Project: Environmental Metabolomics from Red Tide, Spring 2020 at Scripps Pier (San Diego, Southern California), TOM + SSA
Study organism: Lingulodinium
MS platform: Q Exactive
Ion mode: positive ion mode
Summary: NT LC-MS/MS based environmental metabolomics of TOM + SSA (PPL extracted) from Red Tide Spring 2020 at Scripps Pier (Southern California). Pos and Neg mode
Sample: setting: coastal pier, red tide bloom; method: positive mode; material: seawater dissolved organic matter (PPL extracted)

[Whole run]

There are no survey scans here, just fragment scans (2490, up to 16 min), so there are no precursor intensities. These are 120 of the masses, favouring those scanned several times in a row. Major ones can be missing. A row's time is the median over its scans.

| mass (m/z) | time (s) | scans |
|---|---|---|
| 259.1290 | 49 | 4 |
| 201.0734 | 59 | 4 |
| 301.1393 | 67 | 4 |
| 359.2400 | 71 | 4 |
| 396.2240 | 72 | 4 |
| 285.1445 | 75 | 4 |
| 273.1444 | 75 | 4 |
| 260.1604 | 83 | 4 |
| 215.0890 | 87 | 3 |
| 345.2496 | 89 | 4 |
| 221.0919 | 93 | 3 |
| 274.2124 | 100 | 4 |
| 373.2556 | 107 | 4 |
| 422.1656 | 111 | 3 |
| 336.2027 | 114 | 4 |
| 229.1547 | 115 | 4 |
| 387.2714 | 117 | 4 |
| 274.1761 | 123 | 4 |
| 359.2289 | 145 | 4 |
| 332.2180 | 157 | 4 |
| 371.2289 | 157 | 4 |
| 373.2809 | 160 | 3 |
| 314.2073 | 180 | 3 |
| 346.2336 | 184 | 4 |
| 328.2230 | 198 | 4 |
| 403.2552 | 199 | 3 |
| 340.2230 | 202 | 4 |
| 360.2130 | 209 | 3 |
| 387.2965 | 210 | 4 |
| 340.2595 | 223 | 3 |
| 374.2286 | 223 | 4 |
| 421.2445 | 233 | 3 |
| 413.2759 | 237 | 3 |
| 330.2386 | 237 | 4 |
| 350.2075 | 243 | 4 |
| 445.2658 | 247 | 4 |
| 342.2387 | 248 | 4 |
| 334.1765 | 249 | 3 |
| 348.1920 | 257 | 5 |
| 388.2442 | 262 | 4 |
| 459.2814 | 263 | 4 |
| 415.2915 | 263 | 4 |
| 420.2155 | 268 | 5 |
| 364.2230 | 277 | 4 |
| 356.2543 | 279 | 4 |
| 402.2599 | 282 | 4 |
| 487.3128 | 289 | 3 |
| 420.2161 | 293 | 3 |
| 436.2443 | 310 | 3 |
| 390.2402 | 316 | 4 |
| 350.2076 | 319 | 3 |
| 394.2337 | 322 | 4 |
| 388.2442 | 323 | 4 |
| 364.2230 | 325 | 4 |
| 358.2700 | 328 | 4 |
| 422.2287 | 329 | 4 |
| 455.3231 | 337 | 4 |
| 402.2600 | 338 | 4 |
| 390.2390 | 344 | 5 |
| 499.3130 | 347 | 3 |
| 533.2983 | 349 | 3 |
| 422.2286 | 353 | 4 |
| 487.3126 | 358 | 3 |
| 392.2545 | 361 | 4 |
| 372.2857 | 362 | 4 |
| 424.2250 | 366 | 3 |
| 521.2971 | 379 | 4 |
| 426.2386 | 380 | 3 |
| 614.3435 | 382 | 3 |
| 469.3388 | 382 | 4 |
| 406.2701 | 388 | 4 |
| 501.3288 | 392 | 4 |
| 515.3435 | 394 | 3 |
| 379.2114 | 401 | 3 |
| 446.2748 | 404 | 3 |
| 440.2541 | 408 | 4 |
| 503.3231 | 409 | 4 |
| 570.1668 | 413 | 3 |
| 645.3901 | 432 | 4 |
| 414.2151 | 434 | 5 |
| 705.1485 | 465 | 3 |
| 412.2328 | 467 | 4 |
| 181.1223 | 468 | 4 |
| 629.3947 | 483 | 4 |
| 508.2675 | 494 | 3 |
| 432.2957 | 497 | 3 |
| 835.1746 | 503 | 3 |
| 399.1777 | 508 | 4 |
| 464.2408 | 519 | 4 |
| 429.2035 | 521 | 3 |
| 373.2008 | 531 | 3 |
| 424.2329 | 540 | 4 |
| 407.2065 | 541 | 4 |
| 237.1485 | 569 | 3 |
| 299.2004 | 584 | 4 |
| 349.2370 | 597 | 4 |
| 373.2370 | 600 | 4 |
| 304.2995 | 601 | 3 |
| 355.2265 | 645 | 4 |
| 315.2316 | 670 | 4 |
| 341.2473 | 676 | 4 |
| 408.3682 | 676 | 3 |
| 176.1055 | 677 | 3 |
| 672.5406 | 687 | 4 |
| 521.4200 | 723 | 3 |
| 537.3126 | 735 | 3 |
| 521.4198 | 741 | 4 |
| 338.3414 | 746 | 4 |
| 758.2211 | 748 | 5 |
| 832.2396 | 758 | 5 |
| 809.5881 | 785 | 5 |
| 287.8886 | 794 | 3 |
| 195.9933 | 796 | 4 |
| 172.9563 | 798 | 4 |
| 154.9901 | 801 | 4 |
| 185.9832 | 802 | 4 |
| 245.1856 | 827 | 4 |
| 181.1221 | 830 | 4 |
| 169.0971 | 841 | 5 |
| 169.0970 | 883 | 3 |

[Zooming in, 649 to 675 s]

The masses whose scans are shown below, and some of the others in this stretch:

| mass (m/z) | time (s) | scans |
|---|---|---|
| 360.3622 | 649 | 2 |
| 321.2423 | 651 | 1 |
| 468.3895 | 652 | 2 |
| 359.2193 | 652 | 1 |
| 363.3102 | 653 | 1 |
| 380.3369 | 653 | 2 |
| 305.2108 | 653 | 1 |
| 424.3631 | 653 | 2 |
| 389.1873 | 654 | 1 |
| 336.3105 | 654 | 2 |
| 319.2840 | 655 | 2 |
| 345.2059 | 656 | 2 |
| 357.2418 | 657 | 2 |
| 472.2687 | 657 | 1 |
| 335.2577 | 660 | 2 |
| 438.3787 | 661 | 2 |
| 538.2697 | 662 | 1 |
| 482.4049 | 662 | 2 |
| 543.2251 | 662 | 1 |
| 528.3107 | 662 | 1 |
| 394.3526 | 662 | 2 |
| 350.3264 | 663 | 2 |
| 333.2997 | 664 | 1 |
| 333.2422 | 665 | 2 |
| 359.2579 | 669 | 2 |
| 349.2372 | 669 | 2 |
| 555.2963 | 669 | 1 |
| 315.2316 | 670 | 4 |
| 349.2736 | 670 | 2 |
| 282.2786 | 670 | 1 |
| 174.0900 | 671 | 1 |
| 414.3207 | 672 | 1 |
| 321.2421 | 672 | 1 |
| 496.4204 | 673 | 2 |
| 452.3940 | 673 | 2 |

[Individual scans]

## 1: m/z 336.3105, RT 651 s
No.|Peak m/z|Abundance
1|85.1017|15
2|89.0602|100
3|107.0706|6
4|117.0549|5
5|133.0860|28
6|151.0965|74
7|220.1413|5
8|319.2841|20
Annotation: [M+NH4]+ of C18H38O4; probably Triethylene Glycol Monododecyl Ether, CCCCCCCCCCCCOCCOCCOCCO or a near isomer. (p = 0.72). Likely class: Organooxygen compounds.
Assigned peaks:
- 85.1017 = C6H13+
- 107.0706 = C4H11O3+
- 117.0549 = C5H9O3+
- 151.0965 = C6H15O4+ (loss of C12H27N)
- 319.2841 = C18H39O4+ (loss of NH3)

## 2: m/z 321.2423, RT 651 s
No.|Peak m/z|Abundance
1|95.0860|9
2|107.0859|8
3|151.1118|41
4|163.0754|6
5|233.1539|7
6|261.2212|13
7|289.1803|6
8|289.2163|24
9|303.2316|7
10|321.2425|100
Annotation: The ion is C20H33O3+. (p = 1.00).
Assigned peaks:
- 95.0860 = C7H11+
- 107.0859 = C8H11+
- 151.1118 = C10H15O+ (loss of C10H18O2)
- 163.0754 = C10H11O2+ (loss of C10H22O)
- 233.1539 = C15H21O2+ (loss of C5H12O)
- 261.2212 = C18H29O+ (loss of C2H4O2)
- 289.2163 = C19H29O2+ (loss of CH4O)
- 303.2316 = C20H31O2+ (loss of H2O)
- 321.2425 = precursor
Ranked candidates for C20H32O3 [M+H]+:
- 11-(3,4-dimethyl-5-propylfuran-2-yl)undec-10-enoic acid, CCCc1oc(C=CCCCCCCCCC(=O)O)c(C)c1C (14%)
- none of these (86%)

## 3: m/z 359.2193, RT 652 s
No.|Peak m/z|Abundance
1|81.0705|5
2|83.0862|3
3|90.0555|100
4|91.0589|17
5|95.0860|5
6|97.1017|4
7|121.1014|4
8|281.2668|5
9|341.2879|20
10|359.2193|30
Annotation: Best ion formula, uncertain: C17H31N2O6+. (p = 0.69).
Assigned peaks:
- 81.0705 = C6H9+
- 90.0555 = C3H8NO2+
- 95.0860 = C7H11+
- 97.1017 = C7H13+
- 121.1014 = C9H13+
- 359.2193 = precursor

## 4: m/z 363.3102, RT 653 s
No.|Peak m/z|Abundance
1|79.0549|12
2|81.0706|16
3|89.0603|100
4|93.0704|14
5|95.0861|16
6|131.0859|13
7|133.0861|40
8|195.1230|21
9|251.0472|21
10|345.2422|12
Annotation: [M+H]+ of C20H42O5; probably 3,6,9,12-Tetraoxatetracosan-1-ol, CCCCCCCCCCCCOCCOCCOCCOCCO or a near isomer. (p = 0.75). Likely class: Organooxygen compounds.
Assigned peaks:
- 79.0549 = C6H7+
- 81.0706 = C6H9+
- 93.0704 = C7H9+
- 95.0861 = C7H11+
- 131.0859 = C10H11+
- 195.1230 = C8H19O5+ (loss of C12H24)
Ranked candidates for C20H42O5 [M+H]+:
- 3,6,9,12-Tetraoxatetracosan-1-ol, CCCCCCCCCCCCOCCOCCOCCOCCO (22%)
- none of these (78%)

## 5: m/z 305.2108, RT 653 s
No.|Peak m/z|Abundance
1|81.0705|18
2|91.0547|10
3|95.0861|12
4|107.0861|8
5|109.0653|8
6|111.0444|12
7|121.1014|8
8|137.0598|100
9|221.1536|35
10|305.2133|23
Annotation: The ion is C19H29O3+. (p = 0.98).
Assigned peaks:
- 81.0705 = C6H9+
- 91.0547 = C7H7+
- 95.0861 = C7H11+
- 107.0861 = C8H11+ (loss of C11H18O3)
- 109.0653 = C7H9O+ (loss of C12H20O2)
- 111.0444 = C6H7O2+ (loss of C13H22O)
- 121.1014 = C9H13+ (loss of C10H16O3)
- 137.0598 = C8H9O2+ (loss of C11H20O)
- 221.1536 = C14H21O2+ (loss of C5H8O)
- 305.2133 = precursor

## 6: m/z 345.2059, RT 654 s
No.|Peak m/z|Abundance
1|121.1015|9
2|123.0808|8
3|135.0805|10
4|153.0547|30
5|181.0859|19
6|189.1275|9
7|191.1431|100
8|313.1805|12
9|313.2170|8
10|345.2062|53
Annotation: The ion is C21H29O4+. (p = 1.00).
Assigned peaks:
- 121.1015 = C9H13+
- 123.0808 = C8H11O+
- 135.0805 = C9H11O+
- 153.0547 = C8H9O3+ (loss of C13H20O)
- 181.0859 = C10H13O3+ (loss of C11H16O)
- 189.1275 = C13H17O+ (loss of C8H12O3)
- 191.1431 = C13H19O+ (loss of C8H10O3)
- 313.1805 = C20H25O3+ (loss of CH4O)
- 345.2062 = precursor

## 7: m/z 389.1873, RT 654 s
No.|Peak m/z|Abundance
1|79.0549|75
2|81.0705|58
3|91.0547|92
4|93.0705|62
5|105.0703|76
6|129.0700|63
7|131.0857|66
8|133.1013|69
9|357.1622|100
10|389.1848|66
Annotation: Losses from the precursor: CH4O to 357.1622. Ranked ion formulas (unconfirmed): C22H30O4P+ 0.79. Under C22H30O4P+: fragments: 357.1622 C21H26O3P+, 133.1013 C10H13+, 131.0857 C10H11+, 129.0700 C10H9+, 105.0703 C8H9+, 93.0705 C7H9+, 91.0547 C7H7+, 81.0705 C6H9+, 79.0549 C6H7+. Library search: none.

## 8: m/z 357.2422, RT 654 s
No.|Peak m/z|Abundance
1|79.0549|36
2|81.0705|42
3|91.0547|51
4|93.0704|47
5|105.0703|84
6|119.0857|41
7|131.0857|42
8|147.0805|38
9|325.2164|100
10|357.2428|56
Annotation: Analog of Canrenoic acid (CC12CCC(=O)C=C1C=CC1C2CCC2(C)C1CCC2(O)CCC(=O)O); mass difference -1.9793, +CH2 -O. (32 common, 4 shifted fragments) That gives C23H32O3 ([M+H]+). The scaffold is a hypothesis.
Assigned peaks:
- 79.0549 = C6H7+
- 81.0705 = C6H9+
- 91.0547 = C7H7+
- 93.0704 = C7H9+
- 105.0703 = C8H9+
- 119.0857 = C9H11+
- 131.0857 = C10H11+
- 147.0805 = C10H11O+
- 357.2428 = precursor

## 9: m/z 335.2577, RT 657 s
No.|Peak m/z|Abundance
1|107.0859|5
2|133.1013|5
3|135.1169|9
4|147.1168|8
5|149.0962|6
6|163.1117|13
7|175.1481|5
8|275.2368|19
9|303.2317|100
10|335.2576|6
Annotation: C21H35O3+; most likely C21H34O3 as [M+H]+. No structure assigned. (p = 0.90).
Assigned peaks:
- 107.0859 = C8H11+
- 133.1013 = C10H13+
- 135.1169 = C10H15+
- 147.1168 = C11H15+ (loss of C10H20O3)
- 149.0962 = C10H13O+ (loss of C11H22O2)
- 163.1117 = C11H15O+ (loss of C10H20O2)
- 175.1481 = C13H19+ (loss of C8H16O3)
- 275.2368 = C19H31O+ (loss of C2H4O2)
- 303.2317 = C20H31O2+ (loss of CH4O)
- 335.2576 = precursor

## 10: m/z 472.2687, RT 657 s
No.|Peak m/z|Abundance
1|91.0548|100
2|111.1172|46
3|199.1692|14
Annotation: [M+NH4]+ of C27H34O6; a weak lead is CC(C)C(=O)OCC(C)(C)C(OC(=O)c1ccccc1C(=O)OCc1ccccc1)C(C)C or something close to it. (p = 0.55). Likely class: Benzene and substituted derivatives.
Assigned peaks:
- 91.0548 = C7H7+
- 111.1172 = C8H15+
- 199.1692 = C12H23O2+

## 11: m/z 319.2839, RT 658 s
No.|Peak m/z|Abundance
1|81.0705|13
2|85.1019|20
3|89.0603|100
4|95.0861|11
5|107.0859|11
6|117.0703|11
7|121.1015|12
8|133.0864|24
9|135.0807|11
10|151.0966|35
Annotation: Comes out with scan 1, and together they fit one molecule, C18H38O4, as [M+NH4]+ there and [M+H]+ here. So this ion is probably C18H39O4+.
Assigned peaks:
- 81.0705 = C6H9+
- 85.1019 = C6H13+
- 95.0861 = C7H11+
- 107.0859 = C8H11+
- 121.1015 = C9H13+
- 151.0966 = C6H15O4+ (loss of C12H24)
Ranked candidates for C18H38O4 [M+H]+:
- Triethylene Glycol Monododecyl Ether, CCCCCCCCCCCCOCCOCCOCCO (10%)
- none of these (90%)

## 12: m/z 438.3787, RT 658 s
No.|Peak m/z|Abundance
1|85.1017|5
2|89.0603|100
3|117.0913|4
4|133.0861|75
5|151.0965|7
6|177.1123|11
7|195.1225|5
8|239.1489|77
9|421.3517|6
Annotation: C23H52NO6+; most likely C23H48O6 as [M+NH4]+. No structure assigned. (p = 0.95). Likely class: Organooxygen compounds.
Assigned peaks:
- 85.1017 = C6H13+
- 151.0965 = C6H15O4+
- 195.1225 = C8H19O5+
- 239.1489 = C10H23O6+ (loss of C13H29N)
Ranked candidates for C23H48O6 [M+NH4]+:
- 2-[2-[2-[2-(2-tridecoxyethoxy)ethoxy]ethoxy]ethoxy]ethanol, CCCCCCCCCCCCCOCCOCCOCCOCCOCCO (22%)
- CCCCCCCCCCCC(C)OCCOCCOCCOCCOCCO (in silico) (5%)
- none of these (73%)

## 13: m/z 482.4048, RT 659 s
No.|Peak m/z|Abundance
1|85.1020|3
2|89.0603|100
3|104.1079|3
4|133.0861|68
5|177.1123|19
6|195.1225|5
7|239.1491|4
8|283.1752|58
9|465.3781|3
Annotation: C25H56NO7+; most likely C25H52O7 as [M+NH4]+. No structure assigned. (p = 0.92). Likely class: Organooxygen compounds.
Assigned peaks:
- 195.1225 = C8H19O5+
- 283.1752 = C12H27O7+ (loss of C13H29N)
Ranked candidates for C25H52O7 [M+NH4]+:
- CCCCCCCCCCCCCOCCOCCOCCOCCOCCOCCO (28%)
- CCCCCCCCCCCC(C)OCCOCCOCCOCCOCCOCCO (in silico) (6%)
- none of these (66%)

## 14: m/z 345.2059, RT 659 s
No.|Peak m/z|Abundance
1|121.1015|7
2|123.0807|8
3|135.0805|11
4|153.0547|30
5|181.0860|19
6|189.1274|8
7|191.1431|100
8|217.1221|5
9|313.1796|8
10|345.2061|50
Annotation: The ion is C21H29O4+. (p = 1.00).
Assigned peaks:
- 121.1015 = C9H13+
- 123.0807 = C8H11O+
- 135.0805 = C9H11O+
- 153.0547 = C8H9O3+ (loss of C13H20O)
- 181.0860 = C10H13O3+ (loss of C11H16O)
- 189.1274 = C13H17O+ (loss of C8H12O3)
- 191.1431 = C13H19O+ (loss of C8H10O3)
- 217.1221 = C14H17O2+ (loss of C7H12O2)
- 313.1796 = C20H25O3+ (loss of CH4O)
- 345.2061 = precursor

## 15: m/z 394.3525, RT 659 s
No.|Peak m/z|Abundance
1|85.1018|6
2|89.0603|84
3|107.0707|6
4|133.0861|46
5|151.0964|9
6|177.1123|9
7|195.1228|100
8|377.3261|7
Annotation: C21H48NO5+; most likely C21H44O5 as [M+NH4]+. No structure assigned. (p = 0.97). Likely class: Organooxygen compounds.
Assigned peaks:
- 85.1018 = C6H13+
- 107.0707 = C4H11O3+
- 151.0964 = C6H15O4+
- 195.1228 = C8H19O5+ (loss of C13H29N)
- 377.3261 = C21H45O5+ (loss of NH3)
Ranked candidates for C21H44O5 [M+NH4]+:
- 2-[2-[2-(2-tridecoxyethoxy)ethoxy]ethoxy]ethanol, CCCCCCCCCCCCCOCCOCCOCCOCCO (13%)
- 2-[2-[2-(2-tridecan-7-yloxyethoxy)ethoxy]ethoxy]ethanol, CCCCCCC(CCCCCC)OCCOCCOCCOCCO (6%)
- CCCCCCCCCCCC(C)OCCOCCOCCOCCO (in silico) (4%)
- none of these (77%)

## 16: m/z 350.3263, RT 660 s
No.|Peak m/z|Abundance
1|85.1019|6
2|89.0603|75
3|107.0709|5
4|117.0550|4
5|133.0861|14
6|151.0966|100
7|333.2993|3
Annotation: C19H44NO4+; most likely C19H40O4 as [M+NH4]+. No structure assigned. (p = 0.94). Likely class: Organooxygen compounds.
Assigned peaks:
- 85.1019 = C6H13+
- 107.0709 = C4H11O3+
- 151.0966 = C6H15O4+ (loss of C13H29N)
Ranked candidates for C19H40O4 [M+NH4]+:
- 2-[2-(2-tridecoxyethoxy)ethoxy]ethanol, CCCCCCCCCCCCCOCCOCCOCCO (50%)
- 2-[2-(2-tridecan-2-yloxyethoxy)ethoxy]ethanol, CCCCCCCCCCCC(C)OCCOCCOCCO (9%)
- none of these (41%)

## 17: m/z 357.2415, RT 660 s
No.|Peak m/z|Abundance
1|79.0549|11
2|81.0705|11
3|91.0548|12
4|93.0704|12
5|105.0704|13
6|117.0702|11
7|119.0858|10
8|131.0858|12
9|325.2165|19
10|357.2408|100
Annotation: Losses from the precursor: CH4O to 325.2165. Low-mass fragments fit 131.0858 C10H11+, 119.0858 C9H11+, 117.0702 C9H9+, 105.0704 C8H9+, 93.0704 C7H9+, 91.0548 C7H7+, 81.0705 C6H9+. Often a marker: 91.0548 (benzyl or tropylium); isomers are possible. Ranked ion formulas (unconfirmed): C23H33O3+ 0.49. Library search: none.

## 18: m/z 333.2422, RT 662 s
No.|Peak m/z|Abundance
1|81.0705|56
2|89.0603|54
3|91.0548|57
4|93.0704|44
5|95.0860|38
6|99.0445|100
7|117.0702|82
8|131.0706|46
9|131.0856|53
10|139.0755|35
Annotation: The ion is C21H33O3+. (p = 1.00).
Assigned peaks:
- 81.0705 = C6H9+
- 91.0548 = C7H7+
- 93.0704 = C7H9+
- 95.0860 = C7H11+
- 99.0445 = C5H7O2+
- 117.0702 = C9H9+
- 131.0706 = C6H11O3+
- 131.0856 = C10H11+
- 139.0755 = C8H11O2+ (loss of C13H22O)

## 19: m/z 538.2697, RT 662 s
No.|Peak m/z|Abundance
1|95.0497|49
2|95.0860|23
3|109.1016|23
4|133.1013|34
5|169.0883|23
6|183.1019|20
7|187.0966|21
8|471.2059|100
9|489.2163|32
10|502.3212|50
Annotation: Low-mass fragments fit 133.1013 C10H13+, 109.1016 C8H13+, 95.0860 C7H11+, 95.0497 C6H7O+. Formula: undetermined. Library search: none.

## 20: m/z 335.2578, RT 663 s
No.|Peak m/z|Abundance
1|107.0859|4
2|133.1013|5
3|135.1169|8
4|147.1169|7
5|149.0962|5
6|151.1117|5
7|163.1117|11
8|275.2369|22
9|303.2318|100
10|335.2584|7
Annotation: C21H35O3+; most likely C21H34O3 as [M+H]+. No structure assigned. (p = 0.90).
Assigned peaks:
- 107.0859 = C8H11+
- 133.1013 = C10H13+
- 135.1169 = C10H15+
- 147.1169 = C11H15+ (loss of C10H20O3)
- 149.0962 = C10H13O+ (loss of C11H22O2)
- 151.1117 = C10H15O+ (loss of C11H20O2)
- 163.1117 = C11H15O+ (loss of C10H20O2)
- 275.2369 = C19H31O+ (loss of C2H4O2)
- 303.2318 = C20H31O2+ (loss of CH4O)
- 335.2584 = precursor

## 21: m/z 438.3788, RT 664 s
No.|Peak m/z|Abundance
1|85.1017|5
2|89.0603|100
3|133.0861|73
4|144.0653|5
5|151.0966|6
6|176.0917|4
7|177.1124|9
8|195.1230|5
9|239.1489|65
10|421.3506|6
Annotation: C23H52NO6+; most likely C23H48O6 as [M+NH4]+. No structure assigned. (p = 0.94). Likely class: Organooxygen compounds.
Assigned peaks:
- 85.1017 = C6H13+
- 151.0966 = C6H15O4+
- 195.1230 = C8H19O5+
- 239.1489 = C10H23O6+ (loss of C13H29N)
Ranked candidates for C23H48O6 [M+NH4]+:
- 2-[2-[2-[2-(2-tridecoxyethoxy)ethoxy]ethoxy]ethoxy]ethanol, CCCCCCCCCCCCCOCCOCCOCCOCCOCCO (22%)
- CCCCCCCCCCCC(C)OCCOCCOCCOCCOCCO (in silico) (5%)
- none of these (73%)

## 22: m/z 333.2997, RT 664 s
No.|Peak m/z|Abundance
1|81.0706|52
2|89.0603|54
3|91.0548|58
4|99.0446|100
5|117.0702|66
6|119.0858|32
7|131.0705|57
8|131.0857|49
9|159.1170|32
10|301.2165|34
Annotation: Comes out with scan 16, and the two masses fit one molecule, C19H40O4, as [M+NH4]+ there and [M+H]+ here. [M+H]+ of C19H40O4; a weak lead is 2-[2-(2-tridecoxyethoxy)ethoxy]ethanol, CCCCCCCCCCCCCOCCOCCOCCO or something close to it. (p = 0.57). Likely class: Organooxygen compounds. This scan alone may not settle the call.
Assigned peaks:
- 81.0706 = C6H9+
- 91.0548 = C7H7+
- 99.0446 = C5H7O2+
- 119.0858 = C9H11+
- 131.0705 = C6H11O3+

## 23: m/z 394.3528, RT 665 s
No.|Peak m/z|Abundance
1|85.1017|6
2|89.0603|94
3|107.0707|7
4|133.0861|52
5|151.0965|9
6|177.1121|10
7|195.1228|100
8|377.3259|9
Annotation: C21H48NO5+; most likely C21H44O5 as [M+NH4]+. No structure assigned. (p = 0.98). Likely class: Organooxygen compounds.
Assigned peaks:
- 85.1017 = C6H13+
- 107.0707 = C4H11O3+
- 151.0965 = C6H15O4+
- 195.1228 = C8H19O5+ (loss of C13H29N)
- 377.3259 = C21H45O5+ (loss of NH3)
Ranked candidates for C21H44O5 [M+NH4]+:
- 2-[2-[2-(2-tridecoxyethoxy)ethoxy]ethoxy]ethanol, CCCCCCCCCCCCCOCCOCCOCCOCCO (13%)
- 2-[2-[2-(2-tridecan-7-yloxyethoxy)ethoxy]ethoxy]ethanol, CCCCCCC(CCCCCC)OCCOCCOCCOCCO (6%)
- CCCCCCCCCCCC(C)OCCOCCOCCOCCO (in silico) (4%)
- none of these (77%)

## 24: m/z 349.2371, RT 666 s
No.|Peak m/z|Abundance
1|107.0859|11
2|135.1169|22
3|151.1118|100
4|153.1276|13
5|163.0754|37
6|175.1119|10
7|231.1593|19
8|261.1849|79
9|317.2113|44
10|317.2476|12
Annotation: The ion is C21H33O4+. (p = 0.99).
Assigned peaks:
- 107.0859 = C8H11+
- 135.1169 = C10H15+
- 151.1118 = C10H15O+ (loss of C11H18O3)
- 153.1276 = C10H17O+ (loss of C11H16O3)
- 163.0754 = C10H11O2+ (loss of C11H22O2)
- 175.1119 = C12H15O+ (loss of C9H18O3)
- 231.1593 = C12H23O4+ (loss of C9H10)
- 261.1849 = C17H25O2+ (loss of C4H8O2)
- 317.2113 = C20H29O3+ (loss of CH4O)

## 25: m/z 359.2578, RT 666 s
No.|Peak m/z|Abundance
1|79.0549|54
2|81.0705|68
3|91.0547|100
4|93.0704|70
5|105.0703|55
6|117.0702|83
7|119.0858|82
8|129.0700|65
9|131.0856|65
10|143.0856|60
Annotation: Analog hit: Dehydroepiandrosterone | CC12CCC3C(CC=C4CC(O)CCC43C)C1CCC2=O | [M+H]+ | delta +70.0419 | +C4H6O. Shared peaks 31, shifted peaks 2. Ion C23H35O3+, neutral C23H34O3. The scaffold is a hypothesis.
Assigned peaks:
- 79.0549 = C6H7+
- 81.0705 = C6H9+
- 91.0547 = C7H7+
- 93.0704 = C7H9+
- 105.0703 = C8H9+
- 117.0702 = C9H9+
- 119.0858 = C9H11+
- 129.0700 = C10H9+
- 131.0856 = C10H11+
- 143.0856 = C11H11+

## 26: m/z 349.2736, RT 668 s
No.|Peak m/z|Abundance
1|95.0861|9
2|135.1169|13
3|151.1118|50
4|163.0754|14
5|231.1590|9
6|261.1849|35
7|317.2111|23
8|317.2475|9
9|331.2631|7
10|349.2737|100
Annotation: The ion is C22H37O3+. (p = 0.99).
Assigned peaks:
- 95.0861 = C7H11+
- 135.1169 = C10H15+
- 151.1118 = C10H15O+ (loss of C12H22O2)
- 163.0754 = C10H11O2+ (loss of C12H26O)
- 261.1849 = C17H25O2+ (loss of C5H12O)
- 317.2475 = C21H33O2+ (loss of CH4O)
- 331.2631 = C22H35O2+ (loss of H2O)
- 349.2737 = precursor

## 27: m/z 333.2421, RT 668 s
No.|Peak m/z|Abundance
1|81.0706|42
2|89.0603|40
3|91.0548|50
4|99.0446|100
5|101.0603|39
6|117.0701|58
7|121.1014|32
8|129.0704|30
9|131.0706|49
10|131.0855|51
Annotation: The ion is C21H33O3+. (p = 1.00).
Assigned peaks:
- 81.0706 = C6H9+
- 91.0548 = C7H7+
- 99.0446 = C5H7O2+
- 101.0603 = C5H9O2+
- 117.0701 = C9H9+
- 121.1014 = C9H13+
- 129.0704 = C10H9+
- 131.0706 = C6H11O3+
- 131.0855 = C10H11+

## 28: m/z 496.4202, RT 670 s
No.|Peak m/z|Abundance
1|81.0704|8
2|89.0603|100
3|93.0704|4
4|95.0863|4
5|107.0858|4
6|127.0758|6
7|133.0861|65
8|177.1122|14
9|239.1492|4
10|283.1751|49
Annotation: C26H58NO7+; most likely C26H54O7 as [M+NH4]+. No structure assigned. (p = 0.88).
Assigned peaks:
- 81.0704 = C6H9+
- 93.0704 = C7H9+
- 107.0858 = C8H11+
- 127.0758 = C7H11O2+
- 283.1751 = C12H27O7+

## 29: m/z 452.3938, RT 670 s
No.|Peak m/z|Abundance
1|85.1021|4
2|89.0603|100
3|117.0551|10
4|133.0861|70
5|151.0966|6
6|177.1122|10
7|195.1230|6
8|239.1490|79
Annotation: [M+NH4]+ of C24H50O6; probably CCCCCCCCCCCCCCOCCOCCOCCOCCOCCO or a near isomer. (p = 0.74). Likely class: Organooxygen compounds.
Assigned peaks:
- 85.1021 = C6H13+
- 117.0551 = C5H9O3+
- 151.0966 = C6H15O4+
- 195.1230 = C8H19O5+
- 239.1490 = C10H23O6+

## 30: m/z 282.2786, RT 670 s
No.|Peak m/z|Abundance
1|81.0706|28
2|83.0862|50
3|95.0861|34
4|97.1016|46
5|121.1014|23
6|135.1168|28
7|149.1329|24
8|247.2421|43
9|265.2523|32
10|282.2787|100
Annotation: A weak lead: FA 18:1 amide, C18H35NO, [M+H]+. (p = 0.52).
Assigned peaks:
- 81.0706 = C6H9+
- 83.0862 = C6H11+ (loss of C12H25NO)
- 95.0861 = C7H11+ (loss of C11H25NO)
- 97.1016 = C7H13+ (loss of C11H23NO)
- 121.1014 = C9H13+
- 135.1168 = C10H15+
- 149.1329 = C11H17+
- 247.2421 = C18H31+ (loss of H2O + NH3)
- 265.2523 = C18H33O+ (loss of NH3)
- 282.2787 = precursor

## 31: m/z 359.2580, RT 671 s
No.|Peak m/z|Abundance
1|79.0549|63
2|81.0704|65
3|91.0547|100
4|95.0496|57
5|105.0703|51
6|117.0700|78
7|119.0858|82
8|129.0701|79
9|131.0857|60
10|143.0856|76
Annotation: The ion is C23H35O3+. (p = 1.00).
Assigned peaks:
- 79.0549 = C6H7+
- 81.0704 = C6H9+
- 91.0547 = C7H7+
- 95.0496 = C6H7O+
- 105.0703 = C8H9+
- 117.0700 = C9H9+
- 119.0858 = C9H11+
- 129.0701 = C10H9+
- 131.0857 = C10H11+
- 143.0856 = C11H11+

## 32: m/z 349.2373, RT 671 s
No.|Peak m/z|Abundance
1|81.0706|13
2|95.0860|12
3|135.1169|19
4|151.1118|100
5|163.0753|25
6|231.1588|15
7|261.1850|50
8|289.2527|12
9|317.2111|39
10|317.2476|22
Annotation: The ion is C21H33O4+. (p = 0.99).
Assigned peaks:
- 81.0706 = C6H9+
- 95.0860 = C7H11+
- 135.1169 = C10H15+
- 151.1118 = C10H15O+ (loss of C11H18O3)
- 163.0753 = C10H11O2+ (loss of C11H22O2)
- 231.1588 = C12H23O4+ (loss of C9H10)
- 261.1850 = C17H25O2+ (loss of C4H8O2)
- 317.2111 = C20H29O3+ (loss of CH4O)

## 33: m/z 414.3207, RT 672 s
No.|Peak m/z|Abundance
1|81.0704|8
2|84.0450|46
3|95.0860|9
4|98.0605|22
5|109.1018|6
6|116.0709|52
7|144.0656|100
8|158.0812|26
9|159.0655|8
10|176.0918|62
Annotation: C23H44NO5+; most likely C23H43NO5 as [M+H]+. No structure assigned. (p = 0.98). Likely class: Carboxylic acids and derivatives.
Assigned peaks:
- 81.0704 = C6H9+
- 84.0450 = C4H6NO+
- 95.0860 = C7H11+
- 98.0605 = C5H8NO+
- 109.1018 = C8H13+
- 116.0709 = C5H10NO2+
- 144.0656 = C6H10NO3+
- 158.0812 = C7H12NO3+
- 159.0655 = C7H11O4+
- 176.0918 = C7H14NO4+

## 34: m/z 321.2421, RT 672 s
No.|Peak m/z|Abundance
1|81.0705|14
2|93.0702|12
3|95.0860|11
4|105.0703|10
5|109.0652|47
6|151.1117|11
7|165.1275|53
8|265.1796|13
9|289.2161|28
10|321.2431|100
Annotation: C20H33O3+; most likely C20H32O3 as [M+H]+. No structure assigned. (p = 0.82).
Assigned peaks:
- 81.0705 = C6H9+
- 93.0702 = C7H9+
- 95.0860 = C7H11+
- 105.0703 = C8H9+
- 109.0652 = C7H9O+
- 151.1117 = C10H15O+ (loss of C10H18O2)
- 165.1275 = C11H17O+ (loss of C9H16O2)
- 265.1796 = C16H25O3+ (loss of C4H8)
- 289.2161 = C19H29O2+ (loss of CH4O)
- 321.2431 = precursor

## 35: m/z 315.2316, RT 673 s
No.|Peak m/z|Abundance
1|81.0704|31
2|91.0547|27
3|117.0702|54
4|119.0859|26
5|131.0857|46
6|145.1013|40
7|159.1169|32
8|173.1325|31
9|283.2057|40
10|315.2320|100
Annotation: A weak lead: FA 20:5;O methyl ester, C21H32O3, [M+H-H2O]+. (p = 0.84).
Assigned peaks:
- 81.0704 = C6H9+
- 91.0547 = C7H7+
- 117.0702 = C9H9+ (loss of C12H22O2)
- 119.0859 = C9H11+ (loss of C12H20O2)
- 131.0857 = C10H11+ (loss of C11H20O2)
- 145.1013 = C11H13+ (loss of C10H18O2)
- 159.1169 = C12H15+ (loss of C9H16O2)
- 173.1325 = C13H17+ (loss of C8H14O2)
- 283.2057 = C20H27O+ (loss of CH4O)
- 315.2320 = precursor

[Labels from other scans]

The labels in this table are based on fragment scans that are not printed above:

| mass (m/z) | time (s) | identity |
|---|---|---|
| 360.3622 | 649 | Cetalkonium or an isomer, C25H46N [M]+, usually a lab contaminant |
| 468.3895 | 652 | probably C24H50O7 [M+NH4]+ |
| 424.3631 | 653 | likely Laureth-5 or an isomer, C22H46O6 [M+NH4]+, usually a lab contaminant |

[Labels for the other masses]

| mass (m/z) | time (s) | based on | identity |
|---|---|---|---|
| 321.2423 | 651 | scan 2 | C20H33O3+ |
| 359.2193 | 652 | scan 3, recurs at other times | tentatively C17H31N2O6+ (perhaps background, or a peak's tail) |
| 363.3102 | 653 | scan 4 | likely 3,6,9,12-Tetraoxatetracosan-1-ol or an isomer, C20H42O5 [M+H]+, usually a lab contaminant |
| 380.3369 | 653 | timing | probably [M+NH4]+ of the molecule that gives 363.3102 (likely 3,6,9,12-Tetraoxatetracosan-1-ol or an isomer), usually a lab contaminant |
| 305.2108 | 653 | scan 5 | C19H29O3+ |
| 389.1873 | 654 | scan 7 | not assigned |
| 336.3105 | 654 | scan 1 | likely Triethylene Glycol Monododecyl Ether or an isomer, C18H38O4 [M+NH4]+, usually a lab contaminant |
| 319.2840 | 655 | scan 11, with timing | probably [M+H]+ of the molecule that gives 336.3105 (likely Triethylene Glycol Monododecyl Ether or an isomer), usually a lab contaminant |
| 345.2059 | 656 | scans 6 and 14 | C21H29O4+ |
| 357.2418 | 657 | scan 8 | probably C23H32O3 [M+H]+ |
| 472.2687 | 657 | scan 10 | tentatively CC(C)C(=O)OCC(C)(C)C(OC(=O)c1ccccc1C(=O)OCc1ccccc1)C(C)C or an isomer, C27H34O6 [M+NH4]+, usually a lab contaminant |
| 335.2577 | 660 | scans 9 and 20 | probably C21H34O3 [M+H]+ |
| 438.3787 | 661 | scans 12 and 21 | probably C23H48O6 [M+NH4]+ |
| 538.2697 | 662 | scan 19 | not assigned |
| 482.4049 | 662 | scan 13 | probably C25H52O7 [M+NH4]+ |
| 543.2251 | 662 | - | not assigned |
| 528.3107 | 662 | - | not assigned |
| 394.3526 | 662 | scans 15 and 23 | probably C21H44O5 [M+NH4]+ |
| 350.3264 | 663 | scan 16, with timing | probably [M+NH4]+ of the molecule that gives 333.2997 (tentatively 2-[2-(2-tridecoxyethoxy)ethoxy]ethanol or an isomer), usually a lab contaminant |
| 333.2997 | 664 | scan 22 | tentatively 2-[2-(2-tridecoxyethoxy)ethoxy]ethanol or an isomer, C19H40O4 [M+H]+, usually a lab contaminant |
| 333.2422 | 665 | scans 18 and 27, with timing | probably [M+H]+ of the molecule that gives 315.2316 (tentatively FA 20:5;O methyl ester) |
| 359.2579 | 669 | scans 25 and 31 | probably C23H34O3 [M+H]+ |
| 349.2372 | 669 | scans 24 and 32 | C21H33O4+ |
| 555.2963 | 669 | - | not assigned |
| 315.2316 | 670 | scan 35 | tentatively FA 20:5;O methyl ester, C21H32O3 [M+H-H2O]+ |
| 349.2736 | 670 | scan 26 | C22H37O3+ |
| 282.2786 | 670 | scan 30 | tentatively FA 18:1 amide, C18H35NO [M+H]+, usually a lab contaminant |
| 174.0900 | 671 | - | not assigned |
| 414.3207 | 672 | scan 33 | probably C23H43NO5 [M+H]+ |
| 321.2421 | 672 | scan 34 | probably C20H32O3 [M+H]+ |
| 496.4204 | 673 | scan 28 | probably C26H54O7 [M+NH4]+ |
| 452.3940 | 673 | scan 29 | likely CCCCCCCCCCCCCCOCCOCCOCCOCCOCCO or an isomer, C24H50O6 [M+NH4]+, usually a lab contaminant |

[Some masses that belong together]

- At 653 s, 2 masses probably come from one molecule, likely 3,6,9,12-Tetraoxatetracosan-1-ol or an isomer (C20H42O5), usually a lab contaminant: 363.3102 [M+H]+ and 380.3369 [M+NH4]+.
- At 654 s, 2 masses probably come from one molecule, likely Triethylene Glycol Monododecyl Ether or an isomer (C18H38O4), usually a lab contaminant: 336.3105 [M+NH4]+ and 319.2840 [M+H]+.
- At 664 s, 2 masses probably come from one molecule, tentatively 2-[2-(2-tridecoxyethoxy)ethoxy]ethanol or an isomer (C19H40O4), usually a lab contaminant: 333.2997 [M+H]+ and 350.3264 [M+NH4]+.
- At 670 s, 2 masses probably come from one molecule, tentatively FA 20:5;O methyl ester (C21H32O3): 315.2316 [M+H-H2O]+ and 333.2422 [M+H]+.